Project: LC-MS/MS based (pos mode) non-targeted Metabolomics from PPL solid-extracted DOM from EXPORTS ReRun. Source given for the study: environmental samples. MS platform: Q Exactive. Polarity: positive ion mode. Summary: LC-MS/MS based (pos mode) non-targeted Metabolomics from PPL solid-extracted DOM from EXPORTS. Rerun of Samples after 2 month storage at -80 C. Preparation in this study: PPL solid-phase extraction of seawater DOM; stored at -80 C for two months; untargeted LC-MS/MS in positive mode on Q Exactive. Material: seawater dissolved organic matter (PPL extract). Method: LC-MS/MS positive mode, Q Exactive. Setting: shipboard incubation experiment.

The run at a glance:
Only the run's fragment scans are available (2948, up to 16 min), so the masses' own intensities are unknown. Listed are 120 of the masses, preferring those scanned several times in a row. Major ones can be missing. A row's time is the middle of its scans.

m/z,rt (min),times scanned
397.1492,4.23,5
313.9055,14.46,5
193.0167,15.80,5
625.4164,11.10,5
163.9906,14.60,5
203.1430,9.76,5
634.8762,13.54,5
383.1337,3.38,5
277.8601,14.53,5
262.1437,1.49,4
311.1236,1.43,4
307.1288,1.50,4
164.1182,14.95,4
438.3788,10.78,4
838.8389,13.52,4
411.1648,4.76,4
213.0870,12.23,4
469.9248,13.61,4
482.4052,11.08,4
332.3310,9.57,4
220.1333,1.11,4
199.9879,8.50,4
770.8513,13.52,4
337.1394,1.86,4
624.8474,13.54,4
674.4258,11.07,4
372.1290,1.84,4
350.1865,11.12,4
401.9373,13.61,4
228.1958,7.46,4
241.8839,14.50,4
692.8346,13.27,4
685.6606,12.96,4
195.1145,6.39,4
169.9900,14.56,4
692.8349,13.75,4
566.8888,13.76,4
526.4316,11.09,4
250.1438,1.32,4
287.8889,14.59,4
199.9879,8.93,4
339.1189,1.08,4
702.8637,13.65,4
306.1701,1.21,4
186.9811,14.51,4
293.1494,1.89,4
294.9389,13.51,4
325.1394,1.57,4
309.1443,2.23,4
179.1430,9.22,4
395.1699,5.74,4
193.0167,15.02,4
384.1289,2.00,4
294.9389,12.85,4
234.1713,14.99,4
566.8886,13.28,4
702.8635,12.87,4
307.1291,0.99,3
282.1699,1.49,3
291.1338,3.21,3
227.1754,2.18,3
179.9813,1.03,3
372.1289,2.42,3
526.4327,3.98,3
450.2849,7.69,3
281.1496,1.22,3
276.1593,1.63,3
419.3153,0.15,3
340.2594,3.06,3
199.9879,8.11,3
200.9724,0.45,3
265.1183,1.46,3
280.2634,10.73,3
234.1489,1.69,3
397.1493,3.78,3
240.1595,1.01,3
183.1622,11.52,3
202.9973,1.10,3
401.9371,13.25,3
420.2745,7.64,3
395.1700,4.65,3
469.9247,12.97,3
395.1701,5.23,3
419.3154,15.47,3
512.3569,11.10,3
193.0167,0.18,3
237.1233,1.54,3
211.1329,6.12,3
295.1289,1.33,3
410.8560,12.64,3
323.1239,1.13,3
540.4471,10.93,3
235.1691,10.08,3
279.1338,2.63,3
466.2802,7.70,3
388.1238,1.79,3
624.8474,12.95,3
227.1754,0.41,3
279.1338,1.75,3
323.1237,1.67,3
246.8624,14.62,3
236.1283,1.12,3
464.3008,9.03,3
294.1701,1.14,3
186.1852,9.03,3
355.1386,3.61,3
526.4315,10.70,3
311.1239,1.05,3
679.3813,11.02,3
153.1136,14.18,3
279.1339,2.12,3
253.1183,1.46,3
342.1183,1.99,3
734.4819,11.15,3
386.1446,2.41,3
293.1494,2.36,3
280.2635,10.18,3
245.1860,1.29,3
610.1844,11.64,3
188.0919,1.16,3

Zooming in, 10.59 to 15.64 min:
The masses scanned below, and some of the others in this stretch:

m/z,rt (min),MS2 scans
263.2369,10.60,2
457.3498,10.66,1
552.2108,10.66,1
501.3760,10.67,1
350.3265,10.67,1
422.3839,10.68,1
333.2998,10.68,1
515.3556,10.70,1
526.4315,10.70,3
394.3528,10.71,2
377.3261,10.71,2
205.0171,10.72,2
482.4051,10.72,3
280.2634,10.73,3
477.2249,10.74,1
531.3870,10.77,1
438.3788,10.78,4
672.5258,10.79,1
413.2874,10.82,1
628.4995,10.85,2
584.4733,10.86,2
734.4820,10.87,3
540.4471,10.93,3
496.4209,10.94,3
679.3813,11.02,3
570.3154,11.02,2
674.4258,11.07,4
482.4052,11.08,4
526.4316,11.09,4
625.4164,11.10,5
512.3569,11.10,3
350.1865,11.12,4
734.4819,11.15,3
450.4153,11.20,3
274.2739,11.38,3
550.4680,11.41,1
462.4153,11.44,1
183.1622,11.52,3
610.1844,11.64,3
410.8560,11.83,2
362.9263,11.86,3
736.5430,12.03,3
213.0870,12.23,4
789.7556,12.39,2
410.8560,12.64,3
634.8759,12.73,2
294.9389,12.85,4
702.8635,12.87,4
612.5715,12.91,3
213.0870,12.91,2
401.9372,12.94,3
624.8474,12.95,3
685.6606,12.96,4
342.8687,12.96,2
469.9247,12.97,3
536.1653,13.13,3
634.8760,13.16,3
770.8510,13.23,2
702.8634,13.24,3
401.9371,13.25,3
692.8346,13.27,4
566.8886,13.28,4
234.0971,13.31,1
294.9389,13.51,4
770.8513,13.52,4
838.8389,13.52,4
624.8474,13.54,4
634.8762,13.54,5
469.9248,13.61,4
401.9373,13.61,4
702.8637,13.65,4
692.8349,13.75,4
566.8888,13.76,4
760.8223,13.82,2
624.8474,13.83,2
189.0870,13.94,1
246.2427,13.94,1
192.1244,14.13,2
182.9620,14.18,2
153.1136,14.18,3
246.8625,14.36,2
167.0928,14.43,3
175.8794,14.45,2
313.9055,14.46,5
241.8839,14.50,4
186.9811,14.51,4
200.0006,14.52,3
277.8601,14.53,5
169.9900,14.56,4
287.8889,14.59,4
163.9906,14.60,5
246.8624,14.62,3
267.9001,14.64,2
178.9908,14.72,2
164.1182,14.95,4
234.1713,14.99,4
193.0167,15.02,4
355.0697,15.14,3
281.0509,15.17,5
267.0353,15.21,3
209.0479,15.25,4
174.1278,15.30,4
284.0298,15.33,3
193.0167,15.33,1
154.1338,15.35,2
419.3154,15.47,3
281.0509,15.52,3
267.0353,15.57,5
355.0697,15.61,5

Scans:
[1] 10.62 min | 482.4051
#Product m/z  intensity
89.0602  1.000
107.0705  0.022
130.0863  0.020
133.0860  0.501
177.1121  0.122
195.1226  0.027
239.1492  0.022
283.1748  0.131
C25H56NO7+; most likely C25H52O7 as [M+NH4]+. No structure assigned. Class: Organooxygen compounds.
Chance of each structure for C25H52O7 [M+NH4]+: CCCCCCCCCCCCCOCCOCCOCCOCCOCCOCCO: 27%; CCCCCCCCCCCC(C)OCCOCCOCCOCCOCCOCCO (in silico): 8%; other: 65%

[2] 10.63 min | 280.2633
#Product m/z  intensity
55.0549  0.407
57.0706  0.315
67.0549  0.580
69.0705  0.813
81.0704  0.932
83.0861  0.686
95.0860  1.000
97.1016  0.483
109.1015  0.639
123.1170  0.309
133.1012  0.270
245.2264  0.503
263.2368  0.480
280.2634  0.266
A weak lead: FA 18:2 amide, C18H33NO, [M+H]+.
Assigned peaks: 55.0549 = C4H7+; 57.0706 = C4H9+; 67.0549 = C5H7+; 69.0705 = C5H9+; 81.0704 = C6H9+; 83.0861 = C6H11+; 95.0860 = C7H11+; 97.1016 = C7H13+; 109.1015 = C8H13+; 123.1170 = C9H15+; 133.1012 = C10H13+; 245.2264 = C18H29+; 263.2368 = C18H31O+; 280.2634 = C18H34NO+ precursor

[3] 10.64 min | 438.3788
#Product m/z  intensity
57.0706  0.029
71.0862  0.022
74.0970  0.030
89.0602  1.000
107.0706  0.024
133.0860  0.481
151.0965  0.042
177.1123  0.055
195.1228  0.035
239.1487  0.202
C23H52NO6+; most likely C23H48O6 as [M+NH4]+. No structure assigned. Class: Organooxygen compounds.
Assigned peaks: 151.0965 = C6H15O4+; 239.1487 = C10H23O6+
Chance of each structure for C23H48O6 [M+NH4]+: 2-[2-[2-[2-(2-tridecoxyethoxy)ethoxy]ethoxy]ethoxy]ethanol, CCCCCCCCCCCCCOCCOCCOCCOCCOCCO: 20%; CCCCCCCCCCCC(C)OCCOCCOCCOCCOCCO (in silico): 11%; other: 69%

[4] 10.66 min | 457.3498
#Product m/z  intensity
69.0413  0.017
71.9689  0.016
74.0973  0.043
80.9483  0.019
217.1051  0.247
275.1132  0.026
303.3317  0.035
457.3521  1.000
C24H50NaO6+; most likely C24H50O6 as [M+Na]+. No structure assigned.
Assigned peaks: 217.1051 = C8H18NaO5+; 457.3521 = C24H50NaO6+ precursor

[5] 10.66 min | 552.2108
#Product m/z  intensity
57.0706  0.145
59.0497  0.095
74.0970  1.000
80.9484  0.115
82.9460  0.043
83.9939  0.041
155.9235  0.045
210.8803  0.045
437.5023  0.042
Fragments with one fitting formula: 74.0970 C4H12N+, 59.0497 C3H7O+. Ranked ion formulas (unconfirmed): C25H35N3O9P+ 0.10.

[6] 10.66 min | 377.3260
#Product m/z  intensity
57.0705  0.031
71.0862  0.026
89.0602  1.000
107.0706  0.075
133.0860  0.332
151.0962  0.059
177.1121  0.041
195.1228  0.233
[M+H]+ of C21H44O5; a weak lead is 2-[2-[2-(2-tridecoxyethoxy)ethoxy]ethoxy]ethanol, CCCCCCCCCCCCCOCCOCCOCCOCCO or something close to it. Class: Organooxygen compounds.
Assigned peaks: 107.0706 = C4H11O3+; 151.0962 = C6H15O4+; 195.1228 = C8H19O5+

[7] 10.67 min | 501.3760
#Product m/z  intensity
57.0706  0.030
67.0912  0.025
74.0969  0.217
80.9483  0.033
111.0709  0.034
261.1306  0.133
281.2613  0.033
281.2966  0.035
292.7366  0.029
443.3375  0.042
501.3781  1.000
Tentative composition C26H54NaO7+. This scan alone may not settle the call.

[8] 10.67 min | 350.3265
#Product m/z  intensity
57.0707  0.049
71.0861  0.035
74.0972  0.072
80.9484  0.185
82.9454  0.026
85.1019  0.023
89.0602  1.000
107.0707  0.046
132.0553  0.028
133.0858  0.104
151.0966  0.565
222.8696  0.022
[M+NH4]+ of C19H40O4; a weak lead is 2-[2-(2-tridecoxyethoxy)ethoxy]ethanol, CCCCCCCCCCCCCOCCOCCOCCO or something close to it. Class: Organooxygen compounds.
Assigned peaks: 57.0707 = C4H9+; 107.0707 = C4H11O3+; 151.0966 = C6H15O4+

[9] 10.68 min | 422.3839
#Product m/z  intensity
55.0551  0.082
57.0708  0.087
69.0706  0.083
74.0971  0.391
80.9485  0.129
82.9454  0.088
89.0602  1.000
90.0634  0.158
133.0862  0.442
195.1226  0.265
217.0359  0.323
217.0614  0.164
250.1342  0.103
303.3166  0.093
The ion is C23H52NO5+. Class: Organooxygen compounds. This scan alone may not settle the call.
Assigned peaks: 55.0551 = C4H7+; 57.0708 = C4H9+; 69.0706 = C5H9+; 195.1226 = C8H19O5+

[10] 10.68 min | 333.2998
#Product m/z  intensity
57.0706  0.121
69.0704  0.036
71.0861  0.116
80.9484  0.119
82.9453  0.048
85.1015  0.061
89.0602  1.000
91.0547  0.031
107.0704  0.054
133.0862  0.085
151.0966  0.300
Elutes with scan 8, and together they fit one molecule, C19H40O4, as [M+NH4]+ there and [M+H]+ here. [M+H]+ of C19H40O4; a weak lead is 2-[2-(2-tridecoxyethoxy)ethoxy]ethanol, CCCCCCCCCCCCCOCCOCCOCCO or something close to it. Class: Organooxygen compounds.
Assigned peaks: 57.0706 = C4H9+; 71.0861 = C5H11+; 85.1015 = C6H13+; 107.0704 = C4H11O3+; 151.0966 = C6H15O4+

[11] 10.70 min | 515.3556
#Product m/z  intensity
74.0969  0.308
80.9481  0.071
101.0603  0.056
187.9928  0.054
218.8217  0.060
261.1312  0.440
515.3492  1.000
Fragments with one fitting formula: 101.0603 C5H9O2+, 74.0969 C4H12N+.

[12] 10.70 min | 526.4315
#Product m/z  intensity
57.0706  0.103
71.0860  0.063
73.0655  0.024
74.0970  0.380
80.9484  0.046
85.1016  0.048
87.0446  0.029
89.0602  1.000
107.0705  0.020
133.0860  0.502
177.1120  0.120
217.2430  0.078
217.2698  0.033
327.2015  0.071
Tentative composition C27H60NO8+. Class: Organooxygen compounds.
Assigned peaks: 57.0706 = C4H9+; 71.0860 = C5H11+; 85.1016 = C6H13+; 327.2015 = C14H31O8+

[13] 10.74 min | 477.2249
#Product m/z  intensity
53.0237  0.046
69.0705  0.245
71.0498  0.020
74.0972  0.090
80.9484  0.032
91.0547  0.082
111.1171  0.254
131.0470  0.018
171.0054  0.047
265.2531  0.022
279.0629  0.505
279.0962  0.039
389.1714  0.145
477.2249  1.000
[M+Na]+ of C27H34O6; a weak lead is CC(C)C(=O)OCC(C)(C)C(OC(=O)c1ccccc1C(=O)OCc1ccccc1)C(C)C or something close to it. Class: Benzene and substituted derivatives.
Assigned peaks: 69.0705 = C5H9+; 71.0498 = C4H7O+; 91.0547 = C7H7+; 111.1171 = C8H15+; 279.0629 = C15H12NaO4+; 477.2249 = C27H34NaO6+ precursor

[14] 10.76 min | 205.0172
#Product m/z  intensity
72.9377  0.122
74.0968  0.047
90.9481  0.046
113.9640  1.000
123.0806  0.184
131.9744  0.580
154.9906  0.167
Likely inorganic or metal-containing ion.

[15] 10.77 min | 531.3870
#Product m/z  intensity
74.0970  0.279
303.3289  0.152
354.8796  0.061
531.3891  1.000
Tentative composition C27H56NaO8+. Another ion of the same compound would help confirm this.

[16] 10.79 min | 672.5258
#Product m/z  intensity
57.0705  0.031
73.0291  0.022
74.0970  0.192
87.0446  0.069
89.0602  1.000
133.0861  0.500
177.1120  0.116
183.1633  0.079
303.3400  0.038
Likely CCCCCCCCCCCCCCOCCOCCOCCOCCOCCOCCOCCOCCOCCOCCO or a close isomer (C34H70O11, [M+NH4]+). Class: Organooxygen compounds.
Assigned peaks: 87.0446 = C4H7O2+; 89.0602 = C4H9O2+; 133.0861 = C6H13O3+; 177.1120 = C8H17O4+

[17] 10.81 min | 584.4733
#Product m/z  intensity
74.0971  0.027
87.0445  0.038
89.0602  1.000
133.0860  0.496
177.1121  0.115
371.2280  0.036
[M+NH4]+ of C30H62O9; a weak lead is CCCCCCCCCCCCCCOCCOCCOCCOCCOCCOCCOCCOCCO or something close to it. Class: Organooxygen compounds.
Assigned peaks: 89.0602 = C4H9O2+; 133.0860 = C6H13O3+; 177.1121 = C8H17O4+

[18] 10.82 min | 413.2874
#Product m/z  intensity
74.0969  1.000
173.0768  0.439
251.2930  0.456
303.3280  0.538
The ion is C21H42NaO6+. Another ion of the same compound would help confirm this.

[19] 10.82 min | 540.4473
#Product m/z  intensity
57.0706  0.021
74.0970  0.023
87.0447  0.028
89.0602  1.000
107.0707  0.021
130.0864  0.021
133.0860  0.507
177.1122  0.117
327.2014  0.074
[M+NH4]+ of C28H58O8; a weak lead is CCCCCCCCCCCCCCOCCOCCOCCOCCOCCOCCOCCO or something close to it. Class: Organooxygen compounds.
Assigned peaks: 327.2014 = C14H31O8+

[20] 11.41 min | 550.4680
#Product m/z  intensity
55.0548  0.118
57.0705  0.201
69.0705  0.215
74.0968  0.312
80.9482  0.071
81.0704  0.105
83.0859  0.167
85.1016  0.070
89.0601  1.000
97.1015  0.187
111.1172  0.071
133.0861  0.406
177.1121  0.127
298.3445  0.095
The ion is C30H64NO7+. Class: Organooxygen compounds.
Assigned peaks: 55.0548 = C4H7+; 57.0705 = C4H9+; 69.0705 = C5H9+; 81.0704 = C6H9+; 83.0859 = C6H11+; 85.1016 = C6H13+; 97.1015 = C7H13+; 111.1172 = C8H15+

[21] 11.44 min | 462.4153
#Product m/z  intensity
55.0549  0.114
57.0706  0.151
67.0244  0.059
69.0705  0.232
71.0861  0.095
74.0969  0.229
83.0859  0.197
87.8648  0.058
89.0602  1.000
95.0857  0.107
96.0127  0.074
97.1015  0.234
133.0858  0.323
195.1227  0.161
The ion is C26H56NO5+. Class: Organooxygen compounds.
Assigned peaks: 55.0549 = C4H7+; 57.0706 = C4H9+; 69.0705 = C5H9+; 71.0861 = C5H11+; 83.0859 = C6H11+; 95.0857 = C7H11+; 97.1015 = C7H13+; 195.1227 = C8H19O5+

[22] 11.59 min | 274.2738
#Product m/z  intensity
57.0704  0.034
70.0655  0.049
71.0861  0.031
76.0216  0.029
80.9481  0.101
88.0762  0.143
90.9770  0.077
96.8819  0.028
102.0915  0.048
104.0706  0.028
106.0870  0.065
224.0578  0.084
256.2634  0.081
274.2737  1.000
The ion is C16H36NO2+. Class: Fatty Acyls.
Assigned peaks: 57.0704 = C4H9+; 71.0861 = C5H11+; 256.2634 = C16H34NO+; 274.2737 = C16H36NO2+ precursor

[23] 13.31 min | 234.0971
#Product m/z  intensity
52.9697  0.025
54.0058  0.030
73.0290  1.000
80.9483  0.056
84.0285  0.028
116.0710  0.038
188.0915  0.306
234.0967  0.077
The ion is C9H16NO6+. Class: Carboxylic acids and derivatives.
Assigned peaks: 73.0290 = C3H5O2+; 188.0915 = C8H14NO4+; 234.0967 = C9H16NO6+ precursor
Chance of each structure for C9H15NO6 [M+H]+: 2-[bis(2-formyloxyethyl)amino]ethyl formate, O=COCCN(CCOC=O)CCOC=O: 42%; 3-[bis(2-formyloxyethyl)amino]propanoic acid, O=COCCN(CCOC=O)CCC(=O)O: 5%; 3-[bis(2-carboxyethyl)amino]propanoic acid, O=C(O)CCN(CCC(=O)O)CCC(=O)O: 4%; other: 49%

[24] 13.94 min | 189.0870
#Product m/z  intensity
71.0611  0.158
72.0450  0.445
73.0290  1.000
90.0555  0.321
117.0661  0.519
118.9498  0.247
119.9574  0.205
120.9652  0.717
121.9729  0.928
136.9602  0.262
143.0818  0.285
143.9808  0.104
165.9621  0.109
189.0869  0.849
The ion is C7H13N2O4+.
Assigned peaks: 71.0611 = C3H7N2+; 72.0450 = C3H6NO+; 73.0290 = C3H5O2+; 90.0555 = C3H8NO2+; 117.0661 = C4H9N2O2+; 143.0818 = C6H11N2O2+; 189.0869 = C7H13N2O4+ precursor

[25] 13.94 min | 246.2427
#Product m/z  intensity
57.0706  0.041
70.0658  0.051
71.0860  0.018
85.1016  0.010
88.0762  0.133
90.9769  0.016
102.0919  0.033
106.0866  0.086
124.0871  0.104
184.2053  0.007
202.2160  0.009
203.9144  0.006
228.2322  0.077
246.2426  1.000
The ion is C14H32NO2+. Class: Fatty Acyls.
Assigned peaks: 57.0706 = C4H9+; 71.0860 = C5H11+; 85.1016 = C6H13+; 228.2322 = C14H30NO+; 246.2426 = C14H32NO2+ precursor

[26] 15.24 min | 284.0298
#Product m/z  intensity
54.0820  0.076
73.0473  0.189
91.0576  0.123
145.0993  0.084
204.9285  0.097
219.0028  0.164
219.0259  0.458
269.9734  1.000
Likely inorganic or metal-containing ion. This scan alone may not settle the call.

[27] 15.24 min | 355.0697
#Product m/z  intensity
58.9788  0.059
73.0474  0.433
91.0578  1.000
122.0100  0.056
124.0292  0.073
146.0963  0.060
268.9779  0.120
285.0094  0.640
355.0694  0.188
Likely siloxane background ion.

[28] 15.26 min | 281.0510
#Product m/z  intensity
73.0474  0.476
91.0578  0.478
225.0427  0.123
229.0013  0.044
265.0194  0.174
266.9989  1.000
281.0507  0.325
Likely siloxane background ion.

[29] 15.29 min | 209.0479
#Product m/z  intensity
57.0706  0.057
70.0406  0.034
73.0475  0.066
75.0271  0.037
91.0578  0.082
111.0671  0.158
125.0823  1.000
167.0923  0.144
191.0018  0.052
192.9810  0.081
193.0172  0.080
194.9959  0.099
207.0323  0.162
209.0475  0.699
Fragments with one fitting formula: 111.0671 C4H7N4+.

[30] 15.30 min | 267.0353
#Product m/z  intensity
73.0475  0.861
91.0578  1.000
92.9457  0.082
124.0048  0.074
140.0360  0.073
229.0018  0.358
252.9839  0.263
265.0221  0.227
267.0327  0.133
Probably not a sample metabolite as such: iron adduct ion, FeC8H19O4S+. This scan alone may not settle the call.

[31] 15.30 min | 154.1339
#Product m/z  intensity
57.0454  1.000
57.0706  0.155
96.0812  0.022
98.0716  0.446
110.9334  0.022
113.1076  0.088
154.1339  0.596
C8H16N3+; most likely C8H15N3 as [M+H]+. No structure assigned.
Assigned peaks: 57.0454 = C2H5N2+; 57.0706 = C4H9+; 98.0716 = C4H8N3+; 113.1076 = C6H13N2+; 154.1339 = C8H16N3+ precursor

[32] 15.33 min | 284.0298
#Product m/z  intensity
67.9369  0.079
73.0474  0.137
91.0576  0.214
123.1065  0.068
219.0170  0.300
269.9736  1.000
Likely inorganic or metal-containing ion. This scan alone may not settle the call.

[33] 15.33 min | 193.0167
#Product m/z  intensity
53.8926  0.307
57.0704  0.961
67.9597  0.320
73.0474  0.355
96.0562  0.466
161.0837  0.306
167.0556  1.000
Likely siloxane background ion.

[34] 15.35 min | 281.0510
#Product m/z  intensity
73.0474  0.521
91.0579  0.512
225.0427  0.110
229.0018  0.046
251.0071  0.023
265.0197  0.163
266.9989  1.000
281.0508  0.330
Likely siloxane background ion.

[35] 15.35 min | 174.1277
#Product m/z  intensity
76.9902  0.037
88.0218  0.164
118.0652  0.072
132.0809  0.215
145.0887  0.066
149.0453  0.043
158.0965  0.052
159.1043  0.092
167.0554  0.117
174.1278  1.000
Likely 2,2,4-Trimethyl-1,2-dihydroquinoline, CC1=CC(C)(C)Nc2ccccc21 (C12H15N, [M+H]+).
Assigned peaks: 118.0652 = C8H8N+; 132.0809 = C9H10N+; 145.0887 = C10H11N+•; 158.0965 = C11H12N+; 159.1043 = C11H13N+•; 174.1278 = C12H16N+ precursor
Chance of each structure for C12H15N [M+H]+: 2,2,4-Trimethyl-1,2-dihydroquinoline, CC1=CC(C)(C)Nc2ccccc21: 71%; other: 29%

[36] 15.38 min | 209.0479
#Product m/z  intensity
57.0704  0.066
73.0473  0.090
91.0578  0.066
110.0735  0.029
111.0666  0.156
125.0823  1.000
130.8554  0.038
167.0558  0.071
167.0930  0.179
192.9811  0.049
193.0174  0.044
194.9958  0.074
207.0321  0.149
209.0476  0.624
Fragments with one fitting formula: 111.0666 C4H7N4+, 57.0704 C4H9+.

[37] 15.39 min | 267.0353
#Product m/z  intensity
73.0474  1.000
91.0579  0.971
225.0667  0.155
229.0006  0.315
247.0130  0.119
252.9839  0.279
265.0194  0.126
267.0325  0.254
Probably not a sample metabolite as such: iron adduct ion, FeC8H19O4S+. This scan alone may not settle the call.

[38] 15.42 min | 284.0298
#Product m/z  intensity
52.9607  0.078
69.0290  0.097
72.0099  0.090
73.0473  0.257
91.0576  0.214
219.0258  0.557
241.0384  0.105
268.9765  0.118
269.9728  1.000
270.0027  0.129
Likely inorganic or metal-containing ion. This scan alone may not settle the call.

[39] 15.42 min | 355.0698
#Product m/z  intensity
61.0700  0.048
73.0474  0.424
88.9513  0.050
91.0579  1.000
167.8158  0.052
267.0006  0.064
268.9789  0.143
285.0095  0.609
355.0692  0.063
Likely siloxane background ion.

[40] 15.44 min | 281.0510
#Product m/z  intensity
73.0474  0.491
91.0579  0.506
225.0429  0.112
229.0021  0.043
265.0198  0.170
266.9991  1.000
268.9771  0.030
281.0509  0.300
Likely siloxane background ion.

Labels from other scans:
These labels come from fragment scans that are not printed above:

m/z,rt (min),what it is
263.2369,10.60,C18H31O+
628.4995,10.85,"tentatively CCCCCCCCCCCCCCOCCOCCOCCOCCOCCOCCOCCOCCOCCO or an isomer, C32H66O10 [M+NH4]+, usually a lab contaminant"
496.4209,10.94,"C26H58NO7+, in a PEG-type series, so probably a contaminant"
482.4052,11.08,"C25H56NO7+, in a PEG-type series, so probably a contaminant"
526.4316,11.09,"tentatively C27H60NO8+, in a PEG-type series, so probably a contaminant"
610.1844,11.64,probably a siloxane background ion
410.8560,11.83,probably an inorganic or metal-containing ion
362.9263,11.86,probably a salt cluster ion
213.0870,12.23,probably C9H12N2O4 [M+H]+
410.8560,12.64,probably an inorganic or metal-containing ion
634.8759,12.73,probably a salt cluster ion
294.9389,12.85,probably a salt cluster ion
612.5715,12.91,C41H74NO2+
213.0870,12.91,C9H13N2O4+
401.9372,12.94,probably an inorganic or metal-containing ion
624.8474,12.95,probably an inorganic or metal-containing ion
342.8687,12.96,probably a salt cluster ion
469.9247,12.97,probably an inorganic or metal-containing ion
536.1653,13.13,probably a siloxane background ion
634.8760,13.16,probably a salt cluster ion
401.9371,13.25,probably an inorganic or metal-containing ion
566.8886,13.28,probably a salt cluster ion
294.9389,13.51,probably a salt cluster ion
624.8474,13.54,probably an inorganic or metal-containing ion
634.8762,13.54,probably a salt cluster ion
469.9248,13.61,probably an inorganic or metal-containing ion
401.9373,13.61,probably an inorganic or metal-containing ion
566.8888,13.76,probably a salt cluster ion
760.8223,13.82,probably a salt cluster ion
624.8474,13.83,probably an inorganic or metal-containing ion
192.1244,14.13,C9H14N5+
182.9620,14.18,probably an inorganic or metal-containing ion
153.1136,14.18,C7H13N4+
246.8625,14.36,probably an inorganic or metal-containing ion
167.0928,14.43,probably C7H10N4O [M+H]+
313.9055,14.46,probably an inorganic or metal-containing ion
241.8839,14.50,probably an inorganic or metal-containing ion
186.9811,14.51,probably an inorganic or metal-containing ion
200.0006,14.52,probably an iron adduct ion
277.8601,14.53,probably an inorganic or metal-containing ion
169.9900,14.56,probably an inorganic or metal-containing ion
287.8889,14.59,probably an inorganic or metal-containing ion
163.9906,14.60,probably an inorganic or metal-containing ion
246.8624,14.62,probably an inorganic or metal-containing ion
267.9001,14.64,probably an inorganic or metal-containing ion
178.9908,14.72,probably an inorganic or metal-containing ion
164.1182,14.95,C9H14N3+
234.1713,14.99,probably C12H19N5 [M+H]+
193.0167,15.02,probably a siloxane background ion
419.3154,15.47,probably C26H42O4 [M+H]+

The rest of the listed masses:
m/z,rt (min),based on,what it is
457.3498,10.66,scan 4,probably C24H50O6 [M+Na]+
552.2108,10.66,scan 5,unassigned
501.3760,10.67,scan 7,tentatively C26H54NaO7+
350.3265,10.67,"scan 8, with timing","probably [M+NH4]+ of the molecule that gives 333.2998 (tentatively 2-[2-(2-tridecoxyethoxy)ethoxy]ethanol or an isomer), usually a lab contaminant"
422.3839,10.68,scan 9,probably C23H52NO5+
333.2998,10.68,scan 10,"tentatively 2-[2-(2-tridecoxyethoxy)ethoxy]ethanol or an isomer, C19H40O4 [M+H]+, usually a lab contaminant"
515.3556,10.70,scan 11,unassigned
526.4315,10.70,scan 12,"tentatively C27H60NO8+, in a PEG-type series, so probably a contaminant"
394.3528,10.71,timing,"probably [M+NH4]+ of the molecule that gives 377.3261 (C21H44O5), usually a lab contaminant"
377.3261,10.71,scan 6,"tentatively 2-[2-[2-(2-tridecoxyethoxy)ethoxy]ethoxy]ethanol or an isomer, C21H44O5 [M+H]+, usually a lab contaminant"
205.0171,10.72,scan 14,probably an inorganic or metal-containing ion
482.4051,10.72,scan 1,"probably C25H52O7 [M+NH4]+, in a PEG-type series, so probably a contaminant"
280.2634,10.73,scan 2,"tentatively FA 18:2 amide, C18H33NO [M+H]+"
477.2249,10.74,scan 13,"tentatively CC(C)C(=O)OCC(C)(C)C(OC(=O)c1ccccc1C(=O)OCc1ccccc1)C(C)C or an isomer, C27H34O6 [M+Na]+, usually a lab contaminant"
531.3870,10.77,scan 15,tentatively C27H56NaO8+
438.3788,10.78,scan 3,"probably C23H48O6 [M+NH4]+, in a PEG-type series, so probably a contaminant"
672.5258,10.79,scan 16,"likely CCCCCCCCCCCCCCOCCOCCOCCOCCOCCOCCOCCOCCOCCOCCO or an isomer, C34H70O11 [M+NH4]+, usually a lab contaminant"
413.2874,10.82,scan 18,probably C21H42NaO6+
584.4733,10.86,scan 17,"tentatively CCCCCCCCCCCCCCOCCOCCOCCOCCOCCOCCOCCOCCO or an isomer, C30H62O9 [M+NH4]+, usually a lab contaminant"
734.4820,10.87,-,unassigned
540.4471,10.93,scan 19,"tentatively CCCCCCCCCCCCCCOCCOCCOCCOCCOCCOCCOCCO or an isomer, C28H58O8 [M+NH4]+, usually a lab contaminant"
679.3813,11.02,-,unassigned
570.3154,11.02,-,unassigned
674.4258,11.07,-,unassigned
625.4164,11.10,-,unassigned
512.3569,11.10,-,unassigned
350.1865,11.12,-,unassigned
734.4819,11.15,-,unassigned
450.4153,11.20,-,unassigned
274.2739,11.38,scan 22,C16H36NO2+
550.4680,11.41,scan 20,C30H64NO7+
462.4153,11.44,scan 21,C26H56NO5+
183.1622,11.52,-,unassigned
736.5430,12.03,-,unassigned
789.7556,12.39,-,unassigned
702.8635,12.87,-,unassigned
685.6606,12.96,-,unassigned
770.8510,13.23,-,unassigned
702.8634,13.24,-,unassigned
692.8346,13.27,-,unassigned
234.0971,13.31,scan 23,C9H16NO6+
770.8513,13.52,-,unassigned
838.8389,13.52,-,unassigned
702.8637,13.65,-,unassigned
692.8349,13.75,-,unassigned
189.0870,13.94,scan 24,C7H13N2O4+
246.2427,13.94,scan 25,C14H32NO2+
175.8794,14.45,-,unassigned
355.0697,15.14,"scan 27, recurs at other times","probably a siloxane background ion (perhaps background, or a peak's tail)"
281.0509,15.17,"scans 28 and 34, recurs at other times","probably a siloxane background ion (perhaps background, or a peak's tail)"
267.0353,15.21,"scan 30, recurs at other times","probably an iron adduct ion (perhaps background, or a peak's tail)"
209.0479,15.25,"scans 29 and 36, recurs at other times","unassigned (perhaps background, or a peak's tail)"
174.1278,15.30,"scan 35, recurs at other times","likely 2,2,4-Trimethyl-1,2-dihydroquinoline, C12H15N [M+H]+, usually a lab contaminant (perhaps background, or a peak's tail)"
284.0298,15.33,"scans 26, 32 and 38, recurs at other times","probably an inorganic or metal-containing ion (perhaps background, or a peak's tail)"
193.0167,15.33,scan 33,probably a siloxane background ion
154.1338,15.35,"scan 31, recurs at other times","probably C8H15N3 [M+H]+ (perhaps background, or a peak's tail)"
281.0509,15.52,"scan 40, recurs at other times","probably a siloxane background ion (perhaps background, or a peak's tail)"
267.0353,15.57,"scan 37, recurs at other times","probably an iron adduct ion (perhaps background, or a peak's tail)"
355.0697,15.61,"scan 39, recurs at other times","probably a siloxane background ion (perhaps background, or a peak's tail)"

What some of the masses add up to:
- At 10.68 min, 2 masses probably come from one molecule, tentatively 2-[2-(2-tridecoxyethoxy)ethoxy]ethanol or an isomer (C19H40O4), usually a lab contaminant: 333.2998 [M+H]+ and 350.3265 [M+NH4]+.
- At 10.71 min, 2 masses probably come from one molecule, tentatively 2-[2-[2-(2-tridecoxyethoxy)ethoxy]ethoxy]ethanol or an isomer (C21H44O5), usually a lab contaminant: 377.3261 [M+H]+ and 394.3528 [M+NH4]+.